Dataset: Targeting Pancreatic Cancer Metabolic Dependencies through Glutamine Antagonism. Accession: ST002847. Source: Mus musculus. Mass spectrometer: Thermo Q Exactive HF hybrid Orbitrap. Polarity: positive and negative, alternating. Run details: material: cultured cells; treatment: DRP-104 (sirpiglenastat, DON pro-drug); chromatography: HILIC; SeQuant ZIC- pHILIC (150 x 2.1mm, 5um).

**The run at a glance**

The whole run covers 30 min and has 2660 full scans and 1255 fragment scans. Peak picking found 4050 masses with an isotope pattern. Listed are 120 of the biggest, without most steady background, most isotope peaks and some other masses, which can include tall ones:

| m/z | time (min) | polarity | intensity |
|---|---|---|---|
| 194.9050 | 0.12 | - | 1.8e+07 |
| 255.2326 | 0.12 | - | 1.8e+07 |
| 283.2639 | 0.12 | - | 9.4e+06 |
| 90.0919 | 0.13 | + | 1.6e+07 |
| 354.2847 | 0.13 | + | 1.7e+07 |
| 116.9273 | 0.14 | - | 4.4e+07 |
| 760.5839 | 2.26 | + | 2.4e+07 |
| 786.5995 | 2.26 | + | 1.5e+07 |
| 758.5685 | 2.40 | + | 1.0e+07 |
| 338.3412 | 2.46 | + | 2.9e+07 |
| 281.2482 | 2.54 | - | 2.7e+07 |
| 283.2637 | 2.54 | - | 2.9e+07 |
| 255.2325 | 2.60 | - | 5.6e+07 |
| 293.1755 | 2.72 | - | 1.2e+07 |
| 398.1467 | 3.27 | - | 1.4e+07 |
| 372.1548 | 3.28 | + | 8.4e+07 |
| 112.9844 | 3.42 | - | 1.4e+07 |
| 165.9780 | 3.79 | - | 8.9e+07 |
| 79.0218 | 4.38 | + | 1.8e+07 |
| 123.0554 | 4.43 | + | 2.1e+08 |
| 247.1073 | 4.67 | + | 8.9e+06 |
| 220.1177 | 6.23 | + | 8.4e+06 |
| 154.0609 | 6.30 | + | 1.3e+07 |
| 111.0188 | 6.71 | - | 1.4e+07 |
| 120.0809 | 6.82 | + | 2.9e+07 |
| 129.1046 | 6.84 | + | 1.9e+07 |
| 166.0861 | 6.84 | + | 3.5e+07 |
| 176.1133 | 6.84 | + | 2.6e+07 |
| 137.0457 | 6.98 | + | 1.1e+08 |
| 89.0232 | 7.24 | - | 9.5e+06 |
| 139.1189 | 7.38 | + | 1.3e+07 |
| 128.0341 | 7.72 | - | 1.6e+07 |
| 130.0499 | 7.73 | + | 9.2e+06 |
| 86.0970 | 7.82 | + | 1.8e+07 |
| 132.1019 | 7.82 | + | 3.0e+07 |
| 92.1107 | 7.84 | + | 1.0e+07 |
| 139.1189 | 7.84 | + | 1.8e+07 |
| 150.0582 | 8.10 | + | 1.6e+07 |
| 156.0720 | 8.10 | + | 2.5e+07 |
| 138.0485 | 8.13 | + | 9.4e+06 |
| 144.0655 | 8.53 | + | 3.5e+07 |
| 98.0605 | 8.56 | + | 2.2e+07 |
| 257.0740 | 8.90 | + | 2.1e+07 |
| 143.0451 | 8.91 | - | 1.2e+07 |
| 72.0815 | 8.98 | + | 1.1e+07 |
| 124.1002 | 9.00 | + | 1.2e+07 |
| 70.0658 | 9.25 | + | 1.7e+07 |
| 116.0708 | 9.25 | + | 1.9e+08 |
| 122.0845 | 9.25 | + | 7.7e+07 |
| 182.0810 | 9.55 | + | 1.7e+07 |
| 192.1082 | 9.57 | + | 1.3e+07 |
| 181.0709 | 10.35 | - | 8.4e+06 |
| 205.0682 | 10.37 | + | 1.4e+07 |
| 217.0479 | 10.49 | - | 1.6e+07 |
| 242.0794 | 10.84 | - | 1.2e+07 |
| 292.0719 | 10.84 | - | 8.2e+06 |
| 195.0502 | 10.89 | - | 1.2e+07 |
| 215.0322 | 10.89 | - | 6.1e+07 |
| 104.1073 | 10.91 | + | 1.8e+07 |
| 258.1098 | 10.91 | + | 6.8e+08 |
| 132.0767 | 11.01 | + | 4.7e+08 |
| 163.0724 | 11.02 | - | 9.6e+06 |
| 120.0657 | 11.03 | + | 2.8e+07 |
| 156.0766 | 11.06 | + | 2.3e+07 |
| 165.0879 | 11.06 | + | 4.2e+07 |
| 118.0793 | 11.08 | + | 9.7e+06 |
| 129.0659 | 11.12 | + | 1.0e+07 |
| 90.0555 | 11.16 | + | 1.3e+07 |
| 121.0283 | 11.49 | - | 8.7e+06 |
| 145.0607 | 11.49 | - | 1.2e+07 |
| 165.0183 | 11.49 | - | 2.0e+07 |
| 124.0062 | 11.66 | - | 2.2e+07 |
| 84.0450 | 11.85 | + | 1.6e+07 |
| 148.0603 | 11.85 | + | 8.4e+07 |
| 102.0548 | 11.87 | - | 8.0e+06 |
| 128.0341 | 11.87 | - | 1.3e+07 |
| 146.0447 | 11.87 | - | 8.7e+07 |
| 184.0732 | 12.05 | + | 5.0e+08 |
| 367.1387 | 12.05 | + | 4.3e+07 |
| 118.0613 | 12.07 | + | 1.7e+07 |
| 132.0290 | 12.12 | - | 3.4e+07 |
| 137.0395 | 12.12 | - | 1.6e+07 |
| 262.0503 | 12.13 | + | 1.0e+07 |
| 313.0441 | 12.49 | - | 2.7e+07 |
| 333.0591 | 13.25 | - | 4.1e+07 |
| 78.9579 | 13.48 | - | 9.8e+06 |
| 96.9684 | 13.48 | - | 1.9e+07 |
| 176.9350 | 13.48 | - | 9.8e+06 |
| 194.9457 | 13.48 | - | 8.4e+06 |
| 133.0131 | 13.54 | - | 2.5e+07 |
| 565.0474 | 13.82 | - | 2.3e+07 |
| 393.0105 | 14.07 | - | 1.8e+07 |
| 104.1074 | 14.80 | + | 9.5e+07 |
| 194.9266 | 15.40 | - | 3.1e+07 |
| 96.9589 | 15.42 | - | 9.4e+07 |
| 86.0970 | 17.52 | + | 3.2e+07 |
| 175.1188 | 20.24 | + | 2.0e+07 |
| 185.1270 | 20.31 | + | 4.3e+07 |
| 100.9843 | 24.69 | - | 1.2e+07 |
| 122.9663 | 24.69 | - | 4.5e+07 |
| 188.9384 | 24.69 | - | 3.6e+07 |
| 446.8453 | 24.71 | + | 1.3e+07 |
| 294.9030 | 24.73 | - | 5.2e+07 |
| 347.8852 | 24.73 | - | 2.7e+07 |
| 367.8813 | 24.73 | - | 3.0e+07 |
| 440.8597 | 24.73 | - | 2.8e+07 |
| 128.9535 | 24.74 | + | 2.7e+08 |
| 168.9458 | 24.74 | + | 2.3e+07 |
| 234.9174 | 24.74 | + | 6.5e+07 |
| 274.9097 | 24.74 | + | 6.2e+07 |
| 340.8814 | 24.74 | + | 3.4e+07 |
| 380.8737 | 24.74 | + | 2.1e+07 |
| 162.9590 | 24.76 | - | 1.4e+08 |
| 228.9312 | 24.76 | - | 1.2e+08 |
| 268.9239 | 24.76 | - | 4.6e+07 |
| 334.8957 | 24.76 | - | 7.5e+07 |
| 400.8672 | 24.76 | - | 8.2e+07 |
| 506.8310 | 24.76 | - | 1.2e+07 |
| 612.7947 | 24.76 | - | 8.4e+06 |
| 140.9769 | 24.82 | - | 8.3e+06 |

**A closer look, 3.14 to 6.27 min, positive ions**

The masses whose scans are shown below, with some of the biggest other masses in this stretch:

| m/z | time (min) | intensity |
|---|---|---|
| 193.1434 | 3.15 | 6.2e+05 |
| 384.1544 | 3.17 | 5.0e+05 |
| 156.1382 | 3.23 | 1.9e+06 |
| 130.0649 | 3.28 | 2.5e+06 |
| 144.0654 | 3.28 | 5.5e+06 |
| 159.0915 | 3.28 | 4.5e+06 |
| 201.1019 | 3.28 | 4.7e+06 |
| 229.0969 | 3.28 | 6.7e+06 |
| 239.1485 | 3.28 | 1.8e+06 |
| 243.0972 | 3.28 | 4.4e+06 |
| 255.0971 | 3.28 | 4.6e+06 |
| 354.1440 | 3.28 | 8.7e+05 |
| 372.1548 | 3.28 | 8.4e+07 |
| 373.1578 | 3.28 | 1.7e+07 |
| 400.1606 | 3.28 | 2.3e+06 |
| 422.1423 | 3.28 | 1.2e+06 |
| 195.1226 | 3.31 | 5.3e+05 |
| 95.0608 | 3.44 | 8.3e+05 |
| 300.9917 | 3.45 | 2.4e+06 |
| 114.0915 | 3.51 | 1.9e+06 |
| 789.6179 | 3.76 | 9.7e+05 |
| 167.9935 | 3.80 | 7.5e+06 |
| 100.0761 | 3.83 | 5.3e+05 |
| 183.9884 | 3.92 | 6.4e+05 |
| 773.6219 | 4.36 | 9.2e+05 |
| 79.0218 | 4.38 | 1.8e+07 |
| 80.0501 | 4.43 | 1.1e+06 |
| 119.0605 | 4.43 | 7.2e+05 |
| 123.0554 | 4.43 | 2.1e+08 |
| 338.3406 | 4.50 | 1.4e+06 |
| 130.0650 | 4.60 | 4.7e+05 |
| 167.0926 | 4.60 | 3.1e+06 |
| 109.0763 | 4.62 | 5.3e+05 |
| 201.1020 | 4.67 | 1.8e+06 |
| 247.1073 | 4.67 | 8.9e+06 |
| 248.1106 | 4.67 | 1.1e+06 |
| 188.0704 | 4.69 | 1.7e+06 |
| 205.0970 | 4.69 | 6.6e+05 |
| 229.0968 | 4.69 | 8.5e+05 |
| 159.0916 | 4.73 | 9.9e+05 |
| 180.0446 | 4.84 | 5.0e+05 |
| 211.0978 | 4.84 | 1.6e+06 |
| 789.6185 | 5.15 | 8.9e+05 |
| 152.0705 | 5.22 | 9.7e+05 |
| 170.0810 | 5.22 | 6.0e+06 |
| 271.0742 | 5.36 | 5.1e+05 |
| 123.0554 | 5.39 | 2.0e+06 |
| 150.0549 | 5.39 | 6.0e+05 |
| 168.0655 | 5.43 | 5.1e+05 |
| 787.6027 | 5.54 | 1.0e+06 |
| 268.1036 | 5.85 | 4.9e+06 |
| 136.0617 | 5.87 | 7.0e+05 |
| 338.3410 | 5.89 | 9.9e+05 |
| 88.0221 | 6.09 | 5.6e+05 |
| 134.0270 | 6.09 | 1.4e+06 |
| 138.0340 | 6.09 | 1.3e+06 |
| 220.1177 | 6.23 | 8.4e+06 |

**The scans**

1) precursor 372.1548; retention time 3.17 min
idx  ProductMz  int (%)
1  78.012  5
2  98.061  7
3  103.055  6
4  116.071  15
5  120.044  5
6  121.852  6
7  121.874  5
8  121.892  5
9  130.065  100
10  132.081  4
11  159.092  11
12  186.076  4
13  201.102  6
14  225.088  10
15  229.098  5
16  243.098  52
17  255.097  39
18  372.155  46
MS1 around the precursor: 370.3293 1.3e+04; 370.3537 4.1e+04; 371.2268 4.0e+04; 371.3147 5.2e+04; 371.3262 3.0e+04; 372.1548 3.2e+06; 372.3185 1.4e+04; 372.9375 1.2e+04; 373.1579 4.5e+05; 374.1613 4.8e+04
Not annotated.

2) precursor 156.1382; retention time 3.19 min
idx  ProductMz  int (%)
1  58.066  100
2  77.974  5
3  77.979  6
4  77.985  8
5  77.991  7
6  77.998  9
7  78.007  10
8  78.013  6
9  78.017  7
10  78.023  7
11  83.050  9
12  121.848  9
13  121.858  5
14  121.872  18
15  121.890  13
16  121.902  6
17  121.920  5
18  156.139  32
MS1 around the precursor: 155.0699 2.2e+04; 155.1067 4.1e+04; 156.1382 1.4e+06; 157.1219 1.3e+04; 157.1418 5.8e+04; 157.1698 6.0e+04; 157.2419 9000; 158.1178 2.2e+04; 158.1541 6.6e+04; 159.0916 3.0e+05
[M+H]+ of C9H17NO; best candidate, uncertain: Triacetonamine, CC1(C)CC(=O)CC(C)(C)N1. Estimated probability 0.65. Class: Piperidines. A better scan would help confirm this.
Peak assignments: 58.066: C3H8N+ (C6H10O lost); 83.050: C5H7O+ (C4H11N lost); 156.139: C9H18NO+ precursor
Ranked candidates for C9H17NO [M+H]+: Triacetonamine, CC1(C)CC(=O)CC(C)(C)N1 (0.65); other (0.35)

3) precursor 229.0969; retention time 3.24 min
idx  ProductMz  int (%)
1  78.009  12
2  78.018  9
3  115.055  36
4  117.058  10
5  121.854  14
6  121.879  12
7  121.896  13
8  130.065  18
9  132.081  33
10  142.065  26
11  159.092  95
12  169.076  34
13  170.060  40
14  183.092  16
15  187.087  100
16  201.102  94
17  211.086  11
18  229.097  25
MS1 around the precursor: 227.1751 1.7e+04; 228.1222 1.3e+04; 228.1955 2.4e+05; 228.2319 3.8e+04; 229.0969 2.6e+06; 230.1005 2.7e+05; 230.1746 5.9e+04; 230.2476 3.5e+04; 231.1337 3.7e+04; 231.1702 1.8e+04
[M+H-H2O]+ of C13H14N2O3; best candidate, uncertain: N-Acetyltryptophan, CC(=O)NC(Cc1c[nH]c2ccccc12)C(=O)O. Estimated probability 0.65. Class: Carboxylic acids and derivatives.
Peak assignments: 115.055: C9H7+; 130.065: C9H8N+ (C4H5NO2 lost); 132.081: C9H10N+ (C4H3NO2 lost); 142.065: C10H8N+ (C3H5NO2 lost); 159.092: C10H11N2+ (C3H2O2 lost); 169.076: C11H9N2+ (C2H4O2 lost); 170.060: C11H8NO+ (C2H5NO lost); 183.092: C12H11N2+ (CH2O2 lost); 187.087: C11H11N2O+ (C2H2O lost); 201.102: C12H13N2O+ (CO lost); 229.097: C13H13N2O2+ precursor
Ranked candidates for C13H14N2O3 [M+H-H2O]+: N-Acetyltryptophan, CC(=O)NC(Cc1c[nH]c2ccccc12)C(=O)O (0.65); other (0.35)

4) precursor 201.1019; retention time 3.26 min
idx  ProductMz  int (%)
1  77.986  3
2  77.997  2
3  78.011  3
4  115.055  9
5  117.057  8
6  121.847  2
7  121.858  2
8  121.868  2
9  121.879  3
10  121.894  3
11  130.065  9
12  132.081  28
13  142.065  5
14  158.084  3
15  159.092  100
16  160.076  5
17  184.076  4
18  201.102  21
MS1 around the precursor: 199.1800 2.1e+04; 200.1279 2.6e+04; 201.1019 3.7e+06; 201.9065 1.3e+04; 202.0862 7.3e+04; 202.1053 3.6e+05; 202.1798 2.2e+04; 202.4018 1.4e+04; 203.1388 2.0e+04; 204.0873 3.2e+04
Elutes with scan 3, whose fragments include this mass, so it may be a piece formed before the scan. Without that clue: The ion is C12H13N2O+. May be an in-source fragment. Estimated probability 0.99.
Peak assignments: 115.055: C9H7+ (C3H6N2O lost); 130.065: C9H8N+ (C3H5NO lost); 132.081: C9H10N+ (C3H3NO lost); 142.065: C10H8N+ (C2H5NO lost); 159.092: C10H11N2+ (C2H2O lost); 201.102: C12H13N2O+ precursor

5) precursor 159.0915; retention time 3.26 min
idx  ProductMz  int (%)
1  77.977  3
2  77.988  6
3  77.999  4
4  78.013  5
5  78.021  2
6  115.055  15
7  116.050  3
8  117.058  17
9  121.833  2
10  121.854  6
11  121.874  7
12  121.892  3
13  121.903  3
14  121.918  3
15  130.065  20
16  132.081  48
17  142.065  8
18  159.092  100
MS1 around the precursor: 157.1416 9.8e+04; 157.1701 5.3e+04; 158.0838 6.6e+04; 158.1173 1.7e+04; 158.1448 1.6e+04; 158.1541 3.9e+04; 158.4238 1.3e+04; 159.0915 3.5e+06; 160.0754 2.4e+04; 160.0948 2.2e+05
Elutes with scan 3, whose fragments include this mass, so it may be a piece formed before the scan. Without that clue: Ion C10H11N2+, likely [M+H]+ of C10H10N2; structure open. Estimated probability 0.88. Class: Indoles and derivatives.
Peak assignments: 115.055: C9H7+ (CH4N2 lost); 116.050: C8H6N+ (C2H5N lost); 117.058: C8H7N+•; 130.065: C9H8N+ (CH3N lost); 132.081: C9H10N+ (HCN lost); 142.065: C10H8N+ (NH3 lost); 159.092: C10H11N2+ precursor
Ranked candidates for C10H10N2 [M+H]+: 1,2,3,4-tetrahydropyrrolo[2,3-b]indole, c1ccc2c3c([nH]c2c1)NCC3 (0.21); 3-(aziridin-2-yl)-1H-indole, c1ccc2c(C3CN3)c[nH]c2c1 (0.10); 2-(1H-indol-3-yl)ethanimine, N=CCc1c[nH]c2ccccc12 (0.06); other (0.63)

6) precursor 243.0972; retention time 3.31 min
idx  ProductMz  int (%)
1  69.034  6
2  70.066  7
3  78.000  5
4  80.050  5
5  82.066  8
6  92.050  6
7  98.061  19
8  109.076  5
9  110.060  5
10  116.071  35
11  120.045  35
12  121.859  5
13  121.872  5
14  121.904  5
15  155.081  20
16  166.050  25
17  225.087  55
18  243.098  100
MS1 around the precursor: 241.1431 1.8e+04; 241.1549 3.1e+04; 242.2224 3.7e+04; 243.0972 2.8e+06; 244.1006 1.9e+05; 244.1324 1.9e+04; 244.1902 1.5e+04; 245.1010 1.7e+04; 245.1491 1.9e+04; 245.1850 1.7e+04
The ion is C10H15N2O5+. Estimated probability 0.99.
Peak assignments: 69.034: C4H5O+; 70.066: C4H8N+; 80.050: C5H6N+; 82.066: C5H8N+; 92.050: C6H6N+; 98.061: C5H8NO+; 109.076: C6H9N2+; 110.060: C6H8NO+; 116.071: C5H10NO2+; 120.045: C7H6NO+; 155.081: C7H11N2O2+ (C3H4O3 lost); 166.050: C8H8NO3+ (C2H7NO2 lost); 243.098: C10H15N2O5+ precursor
Ranked candidates for C10H14N2O5 [M+H]+: CC(=O)NC1CN(C(C(=O)O)=C(C)CO)C1=O (0.16); CC(=O)NC1C(=O)N2C1CCC(O)C2C(=O)O (in silico) (0.03); other (0.81)

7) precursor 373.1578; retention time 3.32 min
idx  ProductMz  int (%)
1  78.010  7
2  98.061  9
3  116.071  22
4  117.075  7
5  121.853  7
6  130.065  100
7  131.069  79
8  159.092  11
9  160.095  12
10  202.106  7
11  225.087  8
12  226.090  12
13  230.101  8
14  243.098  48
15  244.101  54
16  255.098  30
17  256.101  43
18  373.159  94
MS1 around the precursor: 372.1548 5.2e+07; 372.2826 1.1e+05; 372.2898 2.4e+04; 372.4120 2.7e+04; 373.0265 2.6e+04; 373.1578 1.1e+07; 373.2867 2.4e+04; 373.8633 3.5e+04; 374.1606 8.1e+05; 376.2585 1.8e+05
Not annotated.

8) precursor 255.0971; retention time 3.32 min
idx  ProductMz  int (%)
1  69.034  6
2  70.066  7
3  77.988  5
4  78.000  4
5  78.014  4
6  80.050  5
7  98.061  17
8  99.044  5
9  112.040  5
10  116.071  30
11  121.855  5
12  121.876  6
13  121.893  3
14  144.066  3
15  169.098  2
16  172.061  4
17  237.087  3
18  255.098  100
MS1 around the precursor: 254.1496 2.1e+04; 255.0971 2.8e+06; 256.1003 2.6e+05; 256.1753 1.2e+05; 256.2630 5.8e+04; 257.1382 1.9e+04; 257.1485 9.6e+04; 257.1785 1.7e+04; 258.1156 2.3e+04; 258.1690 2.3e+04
Best ion formula, uncertain: C11H15N2O5+. Estimated probability 0.87.
Peak assignments: 69.034: C4H5O+; 70.066: C4H8N+; 80.050: C5H6N+; 98.061: C5H8NO+; 99.044: C5H7O2+; 112.040: C5H6NO2+; 116.071: C5H10NO2+; 144.066: C6H10NO3+; 169.098: C8H13N2O2+ (C3H2O3 lost); 172.061: C7H10NO4+ (C4H5NO lost); 255.098: C11H15N2O5+ precursor

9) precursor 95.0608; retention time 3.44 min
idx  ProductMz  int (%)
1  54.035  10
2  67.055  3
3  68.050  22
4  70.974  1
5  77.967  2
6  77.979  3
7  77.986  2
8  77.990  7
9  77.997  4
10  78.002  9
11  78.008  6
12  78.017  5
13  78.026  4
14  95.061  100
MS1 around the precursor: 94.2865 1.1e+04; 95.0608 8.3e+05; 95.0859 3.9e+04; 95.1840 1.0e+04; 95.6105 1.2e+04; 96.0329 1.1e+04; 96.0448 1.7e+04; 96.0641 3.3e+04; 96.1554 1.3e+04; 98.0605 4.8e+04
The ion is C5H7N2+.

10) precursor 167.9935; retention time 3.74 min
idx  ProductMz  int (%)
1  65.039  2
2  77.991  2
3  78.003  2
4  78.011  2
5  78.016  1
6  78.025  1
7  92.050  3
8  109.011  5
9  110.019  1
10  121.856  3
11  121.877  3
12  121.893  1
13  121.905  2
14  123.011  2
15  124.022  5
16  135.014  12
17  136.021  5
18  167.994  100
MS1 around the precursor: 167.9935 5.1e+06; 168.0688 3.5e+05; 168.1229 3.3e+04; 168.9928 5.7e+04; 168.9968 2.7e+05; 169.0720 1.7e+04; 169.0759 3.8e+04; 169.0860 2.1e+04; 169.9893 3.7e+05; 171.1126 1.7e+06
[M+H]+ of C7H5NS2; best candidate, uncertain: 2-Mercaptobenzothiazole, Sc1nc2ccccc2s1. Estimated probability 0.58. Class: Benzothiazoles.
Peak assignments: 65.039: C5H5+; 92.050: C6H6N+ (CS2 lost); 109.011: C6H5S+ (CHNS lost); 110.019: C6H6S+•; 124.022: C6H6NS+ (CS lost); 135.014: C7H5NS+•; 136.021: C7H6NS+ (S lost); 167.994: C7H6NS2+ precursor
Ranked candidates for C7H5NS2 [M+H]+: 2-Mercaptobenzothiazole, Sc1nc2ccccc2s1 (0.58); other (0.42)

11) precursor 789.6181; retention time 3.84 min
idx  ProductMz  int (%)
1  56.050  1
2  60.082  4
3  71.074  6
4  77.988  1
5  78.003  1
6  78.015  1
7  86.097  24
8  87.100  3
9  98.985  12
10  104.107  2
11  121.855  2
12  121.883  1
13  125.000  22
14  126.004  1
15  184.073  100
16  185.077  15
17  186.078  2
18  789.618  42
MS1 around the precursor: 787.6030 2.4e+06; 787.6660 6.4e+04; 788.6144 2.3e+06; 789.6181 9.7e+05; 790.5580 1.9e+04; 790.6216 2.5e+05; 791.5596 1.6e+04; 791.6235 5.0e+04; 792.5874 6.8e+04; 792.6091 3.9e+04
Probably PC 36:1, C44H86NO8P, as [M+H]+. The selected precursor is its M+1 isotope peak. Estimated probability 0.89.

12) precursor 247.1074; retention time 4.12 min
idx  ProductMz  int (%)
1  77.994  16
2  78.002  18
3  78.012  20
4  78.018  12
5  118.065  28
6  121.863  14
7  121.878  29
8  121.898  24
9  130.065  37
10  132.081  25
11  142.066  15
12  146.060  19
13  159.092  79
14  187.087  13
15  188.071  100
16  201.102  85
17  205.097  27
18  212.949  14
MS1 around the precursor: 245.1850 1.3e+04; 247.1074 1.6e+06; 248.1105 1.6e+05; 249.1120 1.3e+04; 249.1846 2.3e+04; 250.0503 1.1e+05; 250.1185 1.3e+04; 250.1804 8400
Likely N-Acetyltryptophan, CC(=O)NC(Cc1c[nH]c2ccccc12)C(=O)O (C13H14N2O3, [M+H]+). Estimated probability 0.82. Class: Carboxylic acids and derivatives.
Peak assignments: 118.065: C8H8N+ (*c1c[nH]c2ccccc12); 130.065: C9H8N+ indolylmethyl (quinolinium); 132.081: C9H10N+ (*Cc1c[nH]c2ccccc12); 142.066: C10H8N+; 146.060: C9H8NO+; 159.092: C10H11N2+ tryptophan immonium; 187.087: C11H11N2O+ (C2H4O2 lost); 188.071: C11H10NO2+ (*C(Cc1c[nH]c2ccccc12)C(=O)O); 201.102: C12H13N2O+ (CH2O2 lost); 205.097: C11H13N2O2+ (C2H2O lost)
Ranked candidates for C13H14N2O3 [M+H]+: N-Acetyltryptophan, CC(=O)NC(Cc1c[nH]c2ccccc12)C(=O)O (0.82); other (0.18)

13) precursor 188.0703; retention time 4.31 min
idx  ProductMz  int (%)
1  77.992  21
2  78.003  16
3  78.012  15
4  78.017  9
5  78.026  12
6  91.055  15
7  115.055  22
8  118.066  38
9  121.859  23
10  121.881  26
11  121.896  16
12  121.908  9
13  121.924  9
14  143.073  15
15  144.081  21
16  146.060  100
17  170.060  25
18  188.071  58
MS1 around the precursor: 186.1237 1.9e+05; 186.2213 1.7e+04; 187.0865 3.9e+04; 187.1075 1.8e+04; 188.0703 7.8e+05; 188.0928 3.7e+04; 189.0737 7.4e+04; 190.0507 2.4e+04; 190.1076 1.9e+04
Elutes with scan 12, which has this ion among its fragments, so it may be a piece broken off in the ion source. Going by this scan only: The ion is C11H10NO2+. Estimated probability 0.99.
Peak assignments: 91.055: C7H7+ (C4H3NO2 lost); 115.055: C9H7+ (C2H3NO2 lost); 118.066: C8H8N+ (C3H2O2 lost); 143.073: C10H9N+•; 144.081: C10H10N+ (CO2 lost); 146.060: C9H8NO+ (C2H2O lost); 170.060: C11H8NO+ (H2O lost); 188.071: C11H10NO2+ precursor

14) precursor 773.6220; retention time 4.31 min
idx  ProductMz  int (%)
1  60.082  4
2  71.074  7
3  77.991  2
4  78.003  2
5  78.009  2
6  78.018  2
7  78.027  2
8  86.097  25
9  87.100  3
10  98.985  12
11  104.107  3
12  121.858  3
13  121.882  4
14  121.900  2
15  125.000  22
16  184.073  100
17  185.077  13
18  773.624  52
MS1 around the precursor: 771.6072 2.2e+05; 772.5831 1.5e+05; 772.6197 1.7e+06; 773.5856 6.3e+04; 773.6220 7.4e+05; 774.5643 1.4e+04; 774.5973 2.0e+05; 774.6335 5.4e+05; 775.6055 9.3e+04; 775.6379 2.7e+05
Probably PC O-36:2, C44H86NO7P, as [M+H]+. The selected precursor is its M+1 isotope peak. Estimated probability 0.88.

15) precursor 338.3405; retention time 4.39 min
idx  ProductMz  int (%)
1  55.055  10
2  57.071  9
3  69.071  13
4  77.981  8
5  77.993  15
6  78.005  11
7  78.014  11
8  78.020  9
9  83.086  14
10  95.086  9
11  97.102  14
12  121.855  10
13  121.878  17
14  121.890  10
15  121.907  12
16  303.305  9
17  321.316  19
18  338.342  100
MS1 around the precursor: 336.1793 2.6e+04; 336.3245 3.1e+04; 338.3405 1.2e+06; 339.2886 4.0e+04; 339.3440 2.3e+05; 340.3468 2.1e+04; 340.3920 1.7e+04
Tentatively the lipid FA 22:1 amide (C22H43NO, [M+H]+). Estimated probability 0.56.
Peak assignments: 55.055: C4H7+; 57.071: C4H9+; 69.071: C5H9+; 83.086: C6H11+; 95.086: C7H11+; 97.102: C7H13+; 321.316: C22H41O+ (NH3 lost); 338.342: C22H44NO+ precursor

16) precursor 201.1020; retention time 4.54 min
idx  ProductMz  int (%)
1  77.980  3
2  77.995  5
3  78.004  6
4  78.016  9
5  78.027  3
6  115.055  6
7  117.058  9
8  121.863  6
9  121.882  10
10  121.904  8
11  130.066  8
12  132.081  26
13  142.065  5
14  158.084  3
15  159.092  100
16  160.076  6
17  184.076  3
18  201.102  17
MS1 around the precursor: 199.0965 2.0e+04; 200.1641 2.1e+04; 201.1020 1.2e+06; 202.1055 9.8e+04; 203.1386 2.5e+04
This mass peaks at the same time as that of scan 12, whose fragments include this mass, so it may be a piece formed before the scan. Without that clue: The ion is C12H13N2O+. Estimated probability 0.99.
Peak assignments: 115.055: C9H7+ (C3H6N2O lost); 130.066: C9H8N+ (C3H5NO lost); 132.081: C9H10N+ (C3H3NO lost); 142.065: C10H8N+ (C2H5NO lost); 159.092: C10H11N2+ (C2H2O lost); 160.076: C10H10NO+ (C2H3N lost); 201.102: C12H13N2O+ precursor

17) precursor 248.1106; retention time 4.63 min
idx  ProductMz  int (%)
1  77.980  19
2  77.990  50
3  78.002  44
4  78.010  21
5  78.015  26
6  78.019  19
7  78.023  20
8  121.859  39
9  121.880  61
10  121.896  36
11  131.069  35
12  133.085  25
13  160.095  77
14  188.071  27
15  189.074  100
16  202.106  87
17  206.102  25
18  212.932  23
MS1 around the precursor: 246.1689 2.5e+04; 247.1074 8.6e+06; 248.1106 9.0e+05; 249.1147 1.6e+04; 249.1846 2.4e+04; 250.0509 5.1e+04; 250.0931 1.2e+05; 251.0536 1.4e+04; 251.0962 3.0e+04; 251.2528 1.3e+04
Neutral losses: C2H2O to 206.102, CH2O2 to 202.106.

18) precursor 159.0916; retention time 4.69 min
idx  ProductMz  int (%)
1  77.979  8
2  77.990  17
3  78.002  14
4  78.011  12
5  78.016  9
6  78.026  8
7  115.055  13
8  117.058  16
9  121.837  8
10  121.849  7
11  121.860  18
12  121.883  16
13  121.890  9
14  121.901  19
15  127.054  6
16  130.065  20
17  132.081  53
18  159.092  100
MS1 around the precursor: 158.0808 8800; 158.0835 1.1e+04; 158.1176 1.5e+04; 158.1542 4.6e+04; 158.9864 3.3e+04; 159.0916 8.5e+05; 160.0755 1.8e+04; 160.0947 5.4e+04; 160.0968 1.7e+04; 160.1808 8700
This mass peaks at the same time as that of scan 12, which has this ion among its fragments, so it may be a piece broken off in the ion source. Going by this scan only: Best ion formula, uncertain: C10H11N2+.

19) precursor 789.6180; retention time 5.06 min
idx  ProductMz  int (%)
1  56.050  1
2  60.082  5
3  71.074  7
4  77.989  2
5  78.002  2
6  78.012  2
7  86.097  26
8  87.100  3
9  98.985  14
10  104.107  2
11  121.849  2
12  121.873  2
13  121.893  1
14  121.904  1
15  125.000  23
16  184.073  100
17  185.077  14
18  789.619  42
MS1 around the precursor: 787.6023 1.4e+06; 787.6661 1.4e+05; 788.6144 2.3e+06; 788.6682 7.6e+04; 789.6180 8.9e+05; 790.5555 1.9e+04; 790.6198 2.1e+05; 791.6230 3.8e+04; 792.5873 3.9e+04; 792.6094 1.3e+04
Probably PC 36:1, C44H86NO8P, as [M+H]+. The selected precursor is its M+1 isotope peak. Estimated probability 0.89.

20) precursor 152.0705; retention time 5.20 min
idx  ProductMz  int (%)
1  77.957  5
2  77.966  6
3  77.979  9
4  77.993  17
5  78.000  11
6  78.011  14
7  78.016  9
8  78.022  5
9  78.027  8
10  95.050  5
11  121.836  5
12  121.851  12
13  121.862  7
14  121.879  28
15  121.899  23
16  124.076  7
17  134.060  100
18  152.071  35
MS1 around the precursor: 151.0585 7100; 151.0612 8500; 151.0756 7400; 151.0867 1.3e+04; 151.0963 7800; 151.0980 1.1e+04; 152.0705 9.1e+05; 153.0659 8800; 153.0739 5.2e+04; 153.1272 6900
Ion C8H10NO2+, likely [M+H]+ of C8H9NO2; structure open. Estimated probability 0.78.
Peak assignments: 95.050: C6H7O+ (C2H3NO lost); 124.076: C7H10NO+ (CO lost); 134.060: C8H8NO+ (H2O lost); 152.071: C8H10NO2+ precursor
Ranked candidates: pyridoxine, Cc1ncc(CO)c(CO)c1O as [M+H-H2O]+ (0.16); N-Methylanthranilic Acid, CNc1ccccc1C(=O)O as [M+H]+ (0.05); 2-Amino-3-methylbenzoic acid, Cc1cccc(C(=O)O)c1N as [M+H]+ (0.04); other (0.75)

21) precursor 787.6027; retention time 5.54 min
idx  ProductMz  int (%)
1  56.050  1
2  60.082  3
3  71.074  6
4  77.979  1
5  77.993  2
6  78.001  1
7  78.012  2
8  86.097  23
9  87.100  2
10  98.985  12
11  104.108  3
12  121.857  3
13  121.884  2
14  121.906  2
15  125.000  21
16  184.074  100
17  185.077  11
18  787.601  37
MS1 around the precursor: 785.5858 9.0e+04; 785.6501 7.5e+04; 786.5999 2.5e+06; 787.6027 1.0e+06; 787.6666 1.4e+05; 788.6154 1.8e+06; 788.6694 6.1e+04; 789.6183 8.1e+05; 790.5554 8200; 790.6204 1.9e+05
The ion is C44H85NO8P+. Estimated probability 0.90. Class: Glycerophospholipids. The selected precursor is its M+1 isotope peak.

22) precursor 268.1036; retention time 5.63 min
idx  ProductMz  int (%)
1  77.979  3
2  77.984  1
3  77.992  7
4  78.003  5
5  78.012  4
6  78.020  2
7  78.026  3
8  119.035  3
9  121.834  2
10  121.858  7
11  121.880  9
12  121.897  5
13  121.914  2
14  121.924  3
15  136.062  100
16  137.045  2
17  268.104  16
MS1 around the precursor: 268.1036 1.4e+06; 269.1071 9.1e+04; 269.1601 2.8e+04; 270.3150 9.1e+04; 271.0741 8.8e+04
[M+H]+ of C10H13N5O4; a weak lead is Adenosine, Nc1ncnc2c1ncn2C1OC(CO)C(O)C1O or something close to it. Estimated probability 0.56. Class: Purine nucleosides.
Peak assignments: 136.062: C5H6N5+; 268.104: C10H14N5O4+ precursor
Ranked candidates for C10H13N5O4 [M+H]+: Adenosine, Nc1ncnc2c1ncn2C1OC(CO)C(O)C1O (0.23); other (0.77)

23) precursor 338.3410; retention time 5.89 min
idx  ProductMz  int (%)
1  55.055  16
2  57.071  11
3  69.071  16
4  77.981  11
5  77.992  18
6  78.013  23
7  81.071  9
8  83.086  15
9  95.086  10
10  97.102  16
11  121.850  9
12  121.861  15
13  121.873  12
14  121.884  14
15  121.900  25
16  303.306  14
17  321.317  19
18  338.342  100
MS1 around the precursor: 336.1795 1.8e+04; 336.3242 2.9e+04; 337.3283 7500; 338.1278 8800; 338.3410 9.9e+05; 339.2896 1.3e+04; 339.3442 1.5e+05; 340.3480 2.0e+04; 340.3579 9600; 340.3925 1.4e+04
Neutral losses: NH3 to 321.317, H2O + NH3 to 303.306.

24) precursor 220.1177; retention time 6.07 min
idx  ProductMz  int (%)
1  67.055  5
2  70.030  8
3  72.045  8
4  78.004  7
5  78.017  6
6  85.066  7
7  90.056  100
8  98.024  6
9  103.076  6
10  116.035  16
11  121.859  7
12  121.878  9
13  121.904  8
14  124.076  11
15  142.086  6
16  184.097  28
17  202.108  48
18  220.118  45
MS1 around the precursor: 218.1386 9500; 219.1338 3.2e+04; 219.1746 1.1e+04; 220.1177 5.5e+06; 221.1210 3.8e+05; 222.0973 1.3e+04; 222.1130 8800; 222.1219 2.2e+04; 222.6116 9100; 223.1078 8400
[M+H]+, C9H17NO5, CC(C)(CO)C(O)C(=O)NCCC(=O)O, pantothenic acid [level 2] Regioisomers cannot be ruled out by MS2. Belongs to Organooxygen compounds.
Peak assignments: 67.055: C5H7+; 70.030: C3H4NO+; 72.045: C3H6NO+; 85.066: C5H9O+; 90.056: C3H8NO2+; 98.024: C4H4NO2+; 103.076: C5H11O2+ (*C(O)C(C)(C)CO); 116.035: C4H6NO3+ (*C(=O)NCCC(=O)O); 124.076: C7H10NO+; 142.086: C7H12NO2+ (C2H6O3 lost); 184.097: C9H14NO3+ (2 H2O lost); 202.108: C9H16NO4+ (H2O lost); 220.118: C9H18NO5+ precursor

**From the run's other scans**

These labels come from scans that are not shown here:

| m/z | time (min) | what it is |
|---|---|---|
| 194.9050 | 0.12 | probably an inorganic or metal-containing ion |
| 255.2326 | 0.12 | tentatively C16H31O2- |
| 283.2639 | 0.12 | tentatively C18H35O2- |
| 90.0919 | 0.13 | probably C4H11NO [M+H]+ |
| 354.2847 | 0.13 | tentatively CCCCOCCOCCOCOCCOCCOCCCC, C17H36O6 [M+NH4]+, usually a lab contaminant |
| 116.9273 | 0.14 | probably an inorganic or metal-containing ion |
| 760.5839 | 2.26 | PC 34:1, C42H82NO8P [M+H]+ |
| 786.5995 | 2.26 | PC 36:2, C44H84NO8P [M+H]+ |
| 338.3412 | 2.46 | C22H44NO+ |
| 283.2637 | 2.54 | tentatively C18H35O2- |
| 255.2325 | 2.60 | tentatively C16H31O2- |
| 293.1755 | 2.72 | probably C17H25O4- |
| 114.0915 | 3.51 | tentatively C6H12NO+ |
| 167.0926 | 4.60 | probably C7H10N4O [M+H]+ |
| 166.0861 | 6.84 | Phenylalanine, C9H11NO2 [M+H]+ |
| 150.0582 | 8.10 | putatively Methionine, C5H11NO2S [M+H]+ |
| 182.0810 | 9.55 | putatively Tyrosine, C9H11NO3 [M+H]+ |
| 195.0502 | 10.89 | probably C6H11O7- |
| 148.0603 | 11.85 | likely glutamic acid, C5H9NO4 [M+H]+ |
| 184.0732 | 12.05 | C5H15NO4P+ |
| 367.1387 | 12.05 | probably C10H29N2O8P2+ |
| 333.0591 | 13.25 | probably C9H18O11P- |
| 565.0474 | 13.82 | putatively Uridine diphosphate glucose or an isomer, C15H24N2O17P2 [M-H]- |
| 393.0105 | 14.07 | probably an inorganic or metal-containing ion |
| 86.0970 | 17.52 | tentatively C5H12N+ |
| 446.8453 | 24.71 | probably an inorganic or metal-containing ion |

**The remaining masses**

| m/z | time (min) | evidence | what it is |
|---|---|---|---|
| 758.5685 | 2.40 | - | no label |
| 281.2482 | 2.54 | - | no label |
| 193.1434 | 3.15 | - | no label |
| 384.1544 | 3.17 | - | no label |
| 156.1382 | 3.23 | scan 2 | tentatively Triacetonamine, C9H17NO [M+H]+, usually a lab contaminant |
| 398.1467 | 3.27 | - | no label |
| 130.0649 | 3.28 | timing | probably an in-source fragment of the molecule that gives 229.0969 (tentatively N-Acetyltryptophan) |
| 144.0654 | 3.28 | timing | probably an in-source fragment of the molecule that gives 255.0971 (tentatively C11H15N2O5+) |
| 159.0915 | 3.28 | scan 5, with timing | C10H11N2+, probably an in-source fragment of the molecule that gives 229.0969 (tentatively N-Acetyltryptophan) |
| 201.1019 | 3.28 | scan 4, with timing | C12H13N2O+, probably an in-source fragment of the molecule that gives 229.0969 (tentatively N-Acetyltryptophan) |
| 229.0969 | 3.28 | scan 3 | tentatively N-Acetyltryptophan, C13H14N2O3 [M+H-H2O]+ |
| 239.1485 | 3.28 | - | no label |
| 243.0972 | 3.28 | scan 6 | C10H15N2O5+ |
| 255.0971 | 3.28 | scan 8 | tentatively C11H15N2O5+ |
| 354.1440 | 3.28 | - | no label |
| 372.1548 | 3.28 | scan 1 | no label |
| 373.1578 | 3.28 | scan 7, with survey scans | probably an isotope peak of 372.1548 |
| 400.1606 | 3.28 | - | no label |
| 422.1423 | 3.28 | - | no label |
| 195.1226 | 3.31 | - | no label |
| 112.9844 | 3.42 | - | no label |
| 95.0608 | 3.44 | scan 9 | probably C5H7N2+ |
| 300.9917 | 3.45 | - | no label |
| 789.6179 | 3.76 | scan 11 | perhaps an isotope peak of C44H87NO8P+ |
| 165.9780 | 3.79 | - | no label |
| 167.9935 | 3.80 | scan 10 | tentatively 2-Mercaptobenzothiazole, C7H5NS2 [M+H]+, usually a lab contaminant |
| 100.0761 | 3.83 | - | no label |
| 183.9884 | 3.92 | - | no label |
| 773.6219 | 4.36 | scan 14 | perhaps an isotope peak of C44H87NO7P+ |
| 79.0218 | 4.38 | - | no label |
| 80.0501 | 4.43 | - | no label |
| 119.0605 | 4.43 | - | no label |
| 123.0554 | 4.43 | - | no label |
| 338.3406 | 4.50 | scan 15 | tentatively FA 22:1 amide, C22H43NO [M+H]+, usually a lab contaminant |
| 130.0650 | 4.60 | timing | probably an in-source fragment of the molecule that gives 247.1073 (likely N-Acetyltryptophan) |
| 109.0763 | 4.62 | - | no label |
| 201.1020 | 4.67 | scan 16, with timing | C12H13N2O+, probably an in-source fragment of the molecule that gives 247.1073 (likely N-Acetyltryptophan) |
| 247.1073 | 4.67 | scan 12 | likely N-Acetyltryptophan, C13H14N2O3 [M+H]+ |
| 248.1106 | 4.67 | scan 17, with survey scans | probably an isotope peak of 247.1073 |
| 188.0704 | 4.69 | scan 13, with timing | C11H10NO2+, probably an in-source fragment of the molecule that gives 247.1073 (likely N-Acetyltryptophan) |
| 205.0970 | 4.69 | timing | probably an in-source fragment of the molecule that gives 247.1073 (likely N-Acetyltryptophan) |
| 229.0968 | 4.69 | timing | probably [M+H-H2O]+ of the molecule that gives 247.1073 (likely N-Acetyltryptophan) |
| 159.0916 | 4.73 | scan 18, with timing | C10H11N2+, probably an in-source fragment of the molecule that gives 247.1073 (likely N-Acetyltryptophan) |
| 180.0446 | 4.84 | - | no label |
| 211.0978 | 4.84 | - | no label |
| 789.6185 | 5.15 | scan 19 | perhaps an isotope peak of C44H87NO8P+ |
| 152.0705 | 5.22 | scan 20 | probably C8H9NO2 [M+H]+ |
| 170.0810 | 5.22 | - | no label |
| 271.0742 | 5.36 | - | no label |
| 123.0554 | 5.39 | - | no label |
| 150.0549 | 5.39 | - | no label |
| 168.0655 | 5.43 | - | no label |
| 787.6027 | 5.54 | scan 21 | perhaps an isotope peak of C44H85NO8P+ |
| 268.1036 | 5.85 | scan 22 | tentatively Adenosine or an isomer, C10H13N5O4 [M+H]+ |
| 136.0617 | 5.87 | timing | probably an in-source fragment of the molecule that gives 268.1036 (tentatively Adenosine or an isomer) |
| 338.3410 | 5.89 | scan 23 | no label |
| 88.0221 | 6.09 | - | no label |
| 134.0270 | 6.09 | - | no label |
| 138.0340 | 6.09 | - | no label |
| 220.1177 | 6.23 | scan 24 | putatively pantothenic acid, C9H17NO5 [M+H]+ |
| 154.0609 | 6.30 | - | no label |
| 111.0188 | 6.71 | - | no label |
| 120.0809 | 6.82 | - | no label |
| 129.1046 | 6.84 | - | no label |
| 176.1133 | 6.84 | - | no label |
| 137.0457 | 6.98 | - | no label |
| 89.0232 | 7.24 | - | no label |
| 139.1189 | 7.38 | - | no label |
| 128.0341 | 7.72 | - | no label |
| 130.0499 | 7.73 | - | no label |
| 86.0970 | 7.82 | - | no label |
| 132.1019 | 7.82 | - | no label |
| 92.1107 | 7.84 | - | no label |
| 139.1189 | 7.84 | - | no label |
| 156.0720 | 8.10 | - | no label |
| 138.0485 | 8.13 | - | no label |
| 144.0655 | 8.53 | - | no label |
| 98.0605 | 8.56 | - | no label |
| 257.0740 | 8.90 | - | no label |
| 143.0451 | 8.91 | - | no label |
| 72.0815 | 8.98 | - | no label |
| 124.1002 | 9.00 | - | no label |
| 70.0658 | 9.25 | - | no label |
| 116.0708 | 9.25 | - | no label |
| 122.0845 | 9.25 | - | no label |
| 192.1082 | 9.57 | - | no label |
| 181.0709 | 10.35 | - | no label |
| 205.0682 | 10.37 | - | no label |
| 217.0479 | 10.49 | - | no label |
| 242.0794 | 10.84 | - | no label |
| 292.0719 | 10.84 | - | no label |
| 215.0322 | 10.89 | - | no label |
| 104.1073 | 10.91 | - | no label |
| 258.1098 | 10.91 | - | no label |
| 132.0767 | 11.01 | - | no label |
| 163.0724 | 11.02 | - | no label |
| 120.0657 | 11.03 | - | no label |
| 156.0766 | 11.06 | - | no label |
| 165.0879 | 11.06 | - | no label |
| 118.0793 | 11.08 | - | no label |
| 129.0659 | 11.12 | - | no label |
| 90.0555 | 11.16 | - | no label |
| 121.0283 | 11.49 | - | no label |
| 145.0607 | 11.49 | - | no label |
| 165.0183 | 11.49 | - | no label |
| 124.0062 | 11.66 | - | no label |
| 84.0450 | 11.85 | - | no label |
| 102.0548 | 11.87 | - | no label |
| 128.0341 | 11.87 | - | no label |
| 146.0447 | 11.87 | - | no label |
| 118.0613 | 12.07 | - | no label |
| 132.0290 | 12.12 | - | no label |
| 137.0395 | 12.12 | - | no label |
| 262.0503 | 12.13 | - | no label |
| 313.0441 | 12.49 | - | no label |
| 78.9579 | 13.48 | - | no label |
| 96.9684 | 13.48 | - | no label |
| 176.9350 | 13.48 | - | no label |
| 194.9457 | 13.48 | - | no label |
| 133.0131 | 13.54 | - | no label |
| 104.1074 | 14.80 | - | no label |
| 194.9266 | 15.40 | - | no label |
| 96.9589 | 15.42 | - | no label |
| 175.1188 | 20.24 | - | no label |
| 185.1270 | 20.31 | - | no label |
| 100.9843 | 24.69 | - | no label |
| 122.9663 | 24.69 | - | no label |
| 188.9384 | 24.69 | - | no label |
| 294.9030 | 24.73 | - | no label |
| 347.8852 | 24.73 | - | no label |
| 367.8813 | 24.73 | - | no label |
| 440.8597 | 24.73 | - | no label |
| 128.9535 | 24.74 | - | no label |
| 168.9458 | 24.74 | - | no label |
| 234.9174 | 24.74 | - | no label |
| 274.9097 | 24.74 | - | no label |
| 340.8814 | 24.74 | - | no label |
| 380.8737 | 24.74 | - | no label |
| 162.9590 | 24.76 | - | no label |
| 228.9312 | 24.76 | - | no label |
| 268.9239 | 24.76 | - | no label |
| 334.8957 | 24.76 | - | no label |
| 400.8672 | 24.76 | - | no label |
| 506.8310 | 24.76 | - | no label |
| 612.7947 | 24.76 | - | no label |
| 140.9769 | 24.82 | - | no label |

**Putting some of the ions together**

- At 3.28 min, 4 masses probably come from one molecule, tentatively N-Acetyltryptophan (C13H14N2O3): 229.0969 [M+H-H2O]+, 130.0649 fragment, 159.0915 fragment and 201.1019 fragment.
- At 4.67 min, 7 masses probably come from one molecule, likely N-Acetyltryptophan (C13H14N2O3): 247.1073 [M+H]+, 229.0968 [M+H-H2O]+, 130.0650 fragment, 159.0916 fragment, 188.0704 fragment, 201.1020 fragment and 205.0970 fragment.
- At 5.85 min, 2 masses probably come from one molecule, tentatively Adenosine or an isomer (C10H13N5O4): 268.1036 [M+H]+ and 136.0617 fragment.